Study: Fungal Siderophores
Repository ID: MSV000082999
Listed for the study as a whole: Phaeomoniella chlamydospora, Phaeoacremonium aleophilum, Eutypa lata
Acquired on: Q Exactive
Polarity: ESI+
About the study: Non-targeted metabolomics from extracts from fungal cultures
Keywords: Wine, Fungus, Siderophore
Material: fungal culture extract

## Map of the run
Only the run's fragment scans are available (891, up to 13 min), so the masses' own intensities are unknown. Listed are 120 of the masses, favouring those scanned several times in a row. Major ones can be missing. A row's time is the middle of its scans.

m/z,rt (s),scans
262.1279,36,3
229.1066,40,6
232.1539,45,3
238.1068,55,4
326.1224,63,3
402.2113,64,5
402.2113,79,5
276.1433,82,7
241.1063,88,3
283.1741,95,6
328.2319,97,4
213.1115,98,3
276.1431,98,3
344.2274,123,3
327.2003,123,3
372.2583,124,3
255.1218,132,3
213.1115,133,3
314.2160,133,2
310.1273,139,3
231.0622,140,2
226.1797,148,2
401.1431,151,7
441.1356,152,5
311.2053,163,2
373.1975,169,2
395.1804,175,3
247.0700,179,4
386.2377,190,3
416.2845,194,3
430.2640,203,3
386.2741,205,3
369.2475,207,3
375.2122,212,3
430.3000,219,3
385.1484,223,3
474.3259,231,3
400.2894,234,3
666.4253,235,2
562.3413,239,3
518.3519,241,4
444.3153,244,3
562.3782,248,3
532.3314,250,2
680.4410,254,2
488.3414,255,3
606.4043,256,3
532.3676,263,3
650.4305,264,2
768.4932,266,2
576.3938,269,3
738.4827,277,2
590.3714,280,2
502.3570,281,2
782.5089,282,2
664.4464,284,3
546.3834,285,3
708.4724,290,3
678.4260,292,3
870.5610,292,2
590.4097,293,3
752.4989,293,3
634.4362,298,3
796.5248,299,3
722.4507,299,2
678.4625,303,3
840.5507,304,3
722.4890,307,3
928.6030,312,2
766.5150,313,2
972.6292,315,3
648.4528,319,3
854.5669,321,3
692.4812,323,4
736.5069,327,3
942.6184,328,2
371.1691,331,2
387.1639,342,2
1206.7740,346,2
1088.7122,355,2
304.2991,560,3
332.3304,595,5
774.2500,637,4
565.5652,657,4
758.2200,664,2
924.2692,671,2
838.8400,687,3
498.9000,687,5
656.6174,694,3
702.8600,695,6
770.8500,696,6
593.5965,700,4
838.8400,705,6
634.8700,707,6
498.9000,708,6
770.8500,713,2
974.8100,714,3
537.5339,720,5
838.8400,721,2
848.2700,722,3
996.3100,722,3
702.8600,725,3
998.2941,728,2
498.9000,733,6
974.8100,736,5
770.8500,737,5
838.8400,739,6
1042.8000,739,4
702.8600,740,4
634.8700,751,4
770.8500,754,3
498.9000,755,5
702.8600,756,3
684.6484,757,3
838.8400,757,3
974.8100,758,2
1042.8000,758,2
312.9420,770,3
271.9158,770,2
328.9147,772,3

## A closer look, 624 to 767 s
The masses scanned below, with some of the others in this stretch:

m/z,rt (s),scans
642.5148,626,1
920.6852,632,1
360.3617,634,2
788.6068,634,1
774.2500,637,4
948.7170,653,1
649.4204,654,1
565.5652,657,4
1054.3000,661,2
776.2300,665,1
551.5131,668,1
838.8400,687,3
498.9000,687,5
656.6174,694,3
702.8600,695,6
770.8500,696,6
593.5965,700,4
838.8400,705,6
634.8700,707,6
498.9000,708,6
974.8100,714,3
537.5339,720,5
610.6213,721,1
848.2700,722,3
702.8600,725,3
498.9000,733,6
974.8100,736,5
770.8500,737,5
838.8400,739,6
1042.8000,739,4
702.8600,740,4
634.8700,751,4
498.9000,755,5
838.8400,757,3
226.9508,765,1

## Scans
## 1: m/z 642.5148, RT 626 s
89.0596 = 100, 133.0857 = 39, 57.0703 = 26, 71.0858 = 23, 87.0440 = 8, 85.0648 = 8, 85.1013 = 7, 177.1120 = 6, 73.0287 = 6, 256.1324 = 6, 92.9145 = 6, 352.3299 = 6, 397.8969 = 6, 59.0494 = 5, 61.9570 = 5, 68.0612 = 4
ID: Tentatively CCCCCCCCCCCCCCCOCCOCCOCCOCCOCCOCCOCCOCCOCCO or a related isomer (C33H68O10, [M+NH4]+). Estimated probability 0.57. Likely class: Organooxygen compounds.
Peak formulas, by exact mass:
89.0596 C4H9O2+
87.0440 C4H7O2+
85.1013 C6H13+
85.0648 C5H9O+
73.0287 C3H5O2+
71.0858 C5H11+
59.0494 C3H7O+
57.0703 C4H9+

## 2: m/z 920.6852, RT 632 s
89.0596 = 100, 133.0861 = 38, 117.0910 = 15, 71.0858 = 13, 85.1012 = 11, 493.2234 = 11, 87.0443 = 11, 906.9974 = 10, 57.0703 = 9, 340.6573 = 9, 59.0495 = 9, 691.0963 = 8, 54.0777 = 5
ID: Likely CCCCCCCCCCCCCCCCOCCOCCOCCOCCOCCOCCOCCOCCOCCOCCOCCOCCOCCOCCOCCO or a close isomer (C46H94O16, [M+NH4]+). Estimated probability 0.70.
Peak formulas, by exact mass:
117.0910 C6H13O2+
89.0596 C4H9O2+
87.0443 C4H7O2+
85.1012 C6H13+
71.0858 C5H11+
59.0495 C3H7O+
57.0703 C4H9+

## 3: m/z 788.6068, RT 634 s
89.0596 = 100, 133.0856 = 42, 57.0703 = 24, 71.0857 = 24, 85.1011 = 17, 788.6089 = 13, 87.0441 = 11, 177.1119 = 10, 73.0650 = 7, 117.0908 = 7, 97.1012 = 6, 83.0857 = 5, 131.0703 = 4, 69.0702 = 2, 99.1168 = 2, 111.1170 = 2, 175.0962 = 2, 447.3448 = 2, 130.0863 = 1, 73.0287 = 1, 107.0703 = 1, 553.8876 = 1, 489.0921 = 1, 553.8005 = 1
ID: Ion C40H86NO13+, likely [M+NH4]+ of C40H82O13; structure open. Estimated probability 0.99. Likely class: Organooxygen compounds.
Peak formulas, by exact mass:
788.6089 C40H86NO13+ precursor
131.0703 C6H11O3+
117.0908 C6H13O2+
97.1012 C7H13+
89.0596 C4H9O2+
87.0441 C4H7O2+
85.1011 C6H13+
83.0857 C6H11+
73.0650 C4H9O+
71.0857 C5H11+
57.0703 C4H9+

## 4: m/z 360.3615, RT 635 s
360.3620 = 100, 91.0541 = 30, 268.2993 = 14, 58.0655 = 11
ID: Cetalkonium, CCCCCCCCCCCCCCCC[N+](C)(C)Cc1ccccc1 or a close isomer (C25H46N, [M]+). Estimated probability 0.97. Likely class: Benzene and substituted derivatives.
Peak formulas, by exact mass:
360.3620 C25H46N+ precursor
268.2993 C18H38N+ (loss of C7H8)
91.0541 C7H7+
58.0655 C3H8N+

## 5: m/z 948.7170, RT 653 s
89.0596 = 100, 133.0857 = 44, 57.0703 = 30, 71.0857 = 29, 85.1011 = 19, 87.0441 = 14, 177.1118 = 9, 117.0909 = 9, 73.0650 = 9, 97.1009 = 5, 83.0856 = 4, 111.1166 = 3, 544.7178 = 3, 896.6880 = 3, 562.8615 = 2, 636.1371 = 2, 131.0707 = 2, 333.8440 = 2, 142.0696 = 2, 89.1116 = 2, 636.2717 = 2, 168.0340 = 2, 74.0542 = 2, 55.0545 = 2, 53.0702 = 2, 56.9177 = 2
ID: Ion C48H102NO16+, likely [M+NH4]+ of C48H98O16; structure open. Estimated probability 0.79. Likely class: Organooxygen compounds.
Peak formulas, by exact mass:
117.0909 C6H13O2+
97.1009 C7H13+
89.0596 C4H9O2+
87.0441 C4H7O2+
85.1011 C6H13+
83.0856 C6H11+
73.0650 C4H9O+
71.0857 C5H11+
57.0703 C4H9+
Possible structures for C48H98O16 [M+NH4]+ (probability):
CCCCCCCCCCCCCCCCCCOCCOCCOCCOCCOCCOCCOCCOCCOCCOCCOCCOCCOCCOCCOCCO (48%)
none of these (52%)

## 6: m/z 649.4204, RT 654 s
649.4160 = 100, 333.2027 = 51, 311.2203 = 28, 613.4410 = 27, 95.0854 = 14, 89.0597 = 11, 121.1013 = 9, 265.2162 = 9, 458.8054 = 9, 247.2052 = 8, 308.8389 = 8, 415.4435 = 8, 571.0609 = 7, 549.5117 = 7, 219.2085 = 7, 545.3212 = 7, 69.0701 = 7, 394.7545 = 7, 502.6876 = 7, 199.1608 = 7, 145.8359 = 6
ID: Low-mass fragments fit 121.1013 C9H13+, 95.0854 C7H11+, 89.0597 C4H9O2+, 69.0701 C5H9+. Commonly read as 89.0597 (polyethylene glycol unit), though other structures fit. No confident formula. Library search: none.

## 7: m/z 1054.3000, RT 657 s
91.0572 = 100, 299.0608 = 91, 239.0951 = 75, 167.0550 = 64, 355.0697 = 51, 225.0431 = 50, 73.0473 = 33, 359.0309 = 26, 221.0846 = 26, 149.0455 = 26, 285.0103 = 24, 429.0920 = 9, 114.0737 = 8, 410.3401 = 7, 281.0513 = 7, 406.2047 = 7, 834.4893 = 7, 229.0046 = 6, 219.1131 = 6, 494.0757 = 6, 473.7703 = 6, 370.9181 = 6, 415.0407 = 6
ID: Reads as siloxane background ion. Estimated probability 0.95.

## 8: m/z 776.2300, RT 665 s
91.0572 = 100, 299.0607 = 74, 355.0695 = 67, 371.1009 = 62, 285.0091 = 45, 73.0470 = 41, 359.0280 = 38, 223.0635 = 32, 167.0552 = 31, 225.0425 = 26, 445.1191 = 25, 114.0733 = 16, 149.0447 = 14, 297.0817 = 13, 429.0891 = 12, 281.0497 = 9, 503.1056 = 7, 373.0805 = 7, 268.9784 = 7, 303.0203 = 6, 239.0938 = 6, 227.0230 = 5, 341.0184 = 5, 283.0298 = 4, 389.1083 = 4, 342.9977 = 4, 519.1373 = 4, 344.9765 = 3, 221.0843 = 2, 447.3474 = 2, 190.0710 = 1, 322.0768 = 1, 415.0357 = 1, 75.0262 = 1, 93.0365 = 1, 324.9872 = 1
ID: Reads as siloxane background ion. Estimated probability 0.95.

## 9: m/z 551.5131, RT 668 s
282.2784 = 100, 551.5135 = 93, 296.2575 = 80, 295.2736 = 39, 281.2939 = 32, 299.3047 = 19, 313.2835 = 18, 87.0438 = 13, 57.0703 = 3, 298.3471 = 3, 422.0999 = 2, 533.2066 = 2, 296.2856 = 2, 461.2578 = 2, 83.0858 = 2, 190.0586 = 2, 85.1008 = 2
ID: Best ion formula, uncertain: C34H67N2O3+. Estimated probability 0.84.
Peak formulas, by exact mass:
551.5135 C34H67N2O3+ precursor
313.2835 C18H37N2O2+
299.3047 C18H39N2O+
296.2575 C18H34NO2+
295.2736 C18H35N2O+
282.2784 C18H36NO+
281.2939 C18H37N2+
87.0438 C4H7O2+

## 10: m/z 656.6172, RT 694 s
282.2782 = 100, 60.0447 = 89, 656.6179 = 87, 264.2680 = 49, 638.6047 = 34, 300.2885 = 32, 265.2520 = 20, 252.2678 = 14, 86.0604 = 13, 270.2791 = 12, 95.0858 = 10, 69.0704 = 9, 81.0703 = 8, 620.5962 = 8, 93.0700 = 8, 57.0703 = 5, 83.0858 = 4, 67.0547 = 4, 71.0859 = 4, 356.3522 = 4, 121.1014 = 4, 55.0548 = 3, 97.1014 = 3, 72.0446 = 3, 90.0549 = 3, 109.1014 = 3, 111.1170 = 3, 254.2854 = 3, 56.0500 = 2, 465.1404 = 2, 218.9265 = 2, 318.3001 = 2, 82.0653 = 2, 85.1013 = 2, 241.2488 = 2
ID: A weak lead: Cer 40:0;O4, C40H81NO5, [M+H]+. Estimated probability 0.57.
Peak formulas, by exact mass:
656.6179 C40H82NO5+ precursor
620.5962 C40H78NO3+ (loss of 2 H2O)
300.2885 C18H38NO2+
282.2782 C18H36NO+
270.2791 C17H36NO+
265.2520 C18H33O+
264.2680 C18H34N+
252.2678 C17H34N+
95.0858 C7H11+
93.0700 C7H9+
86.0604 C4H8NO+
83.0858 C6H11+
81.0703 C6H9+
71.0859 C5H11+
69.0704 C5H9+
67.0547 C5H7+
60.0447 C2H6NO+
57.0703 C4H9+

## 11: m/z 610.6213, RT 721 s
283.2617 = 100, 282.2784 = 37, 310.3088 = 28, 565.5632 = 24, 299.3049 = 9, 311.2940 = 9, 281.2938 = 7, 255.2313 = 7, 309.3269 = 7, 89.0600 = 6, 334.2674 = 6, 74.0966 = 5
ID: Mass differences fit C2H7N to 565.5632. Low-mass fragments fit 89.0600 C4H9O2+, 74.0966 C4H12N+. No confident formula. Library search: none.

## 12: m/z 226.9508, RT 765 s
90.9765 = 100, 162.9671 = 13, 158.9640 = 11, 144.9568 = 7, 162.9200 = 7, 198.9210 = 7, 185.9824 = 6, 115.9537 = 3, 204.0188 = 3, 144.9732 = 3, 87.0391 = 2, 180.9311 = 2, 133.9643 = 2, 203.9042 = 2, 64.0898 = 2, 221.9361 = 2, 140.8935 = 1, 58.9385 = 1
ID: Reads as salt cluster ion. Estimated probability 0.80.

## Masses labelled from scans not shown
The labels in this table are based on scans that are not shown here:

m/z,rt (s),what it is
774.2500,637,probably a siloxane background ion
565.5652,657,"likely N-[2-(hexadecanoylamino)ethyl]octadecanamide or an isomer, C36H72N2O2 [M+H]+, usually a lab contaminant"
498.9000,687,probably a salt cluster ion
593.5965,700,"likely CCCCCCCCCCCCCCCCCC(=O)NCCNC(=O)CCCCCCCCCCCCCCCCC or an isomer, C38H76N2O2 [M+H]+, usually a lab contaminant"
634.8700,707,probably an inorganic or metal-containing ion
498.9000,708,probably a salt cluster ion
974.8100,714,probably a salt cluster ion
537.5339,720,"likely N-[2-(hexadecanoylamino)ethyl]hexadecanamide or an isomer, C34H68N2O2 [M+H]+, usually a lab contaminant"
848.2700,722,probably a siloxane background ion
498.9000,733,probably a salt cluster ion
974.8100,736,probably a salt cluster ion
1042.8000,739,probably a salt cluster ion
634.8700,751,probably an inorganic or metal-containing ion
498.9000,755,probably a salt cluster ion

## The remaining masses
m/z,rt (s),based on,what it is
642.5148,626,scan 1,"tentatively CCCCCCCCCCCCCCCOCCOCCOCCOCCOCCOCCOCCOCCOCCO or an isomer, C33H68O10 [M+NH4]+, usually a lab contaminant"
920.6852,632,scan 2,"likely CCCCCCCCCCCCCCCCOCCOCCOCCOCCOCCOCCOCCOCCOCCOCCOCCOCCOCCOCCOCCO or an isomer, C46H94O16 [M+NH4]+, usually a lab contaminant"
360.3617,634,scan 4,"Cetalkonium or an isomer, C25H46N [M]+, usually a lab contaminant"
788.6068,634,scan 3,probably C40H82O13 [M+NH4]+
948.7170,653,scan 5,probably C48H98O16 [M+NH4]+
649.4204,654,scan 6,no label
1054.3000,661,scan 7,probably a siloxane background ion
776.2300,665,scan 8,probably a siloxane background ion
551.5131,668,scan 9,tentatively C34H67N2O3+
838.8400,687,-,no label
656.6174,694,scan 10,"tentatively Cer 40:0;O4, C40H81NO5 [M+H]+"
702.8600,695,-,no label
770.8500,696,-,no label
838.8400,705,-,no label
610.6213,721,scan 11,no label
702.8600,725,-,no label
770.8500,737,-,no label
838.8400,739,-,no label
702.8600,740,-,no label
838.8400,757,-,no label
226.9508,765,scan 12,probably a salt cluster ion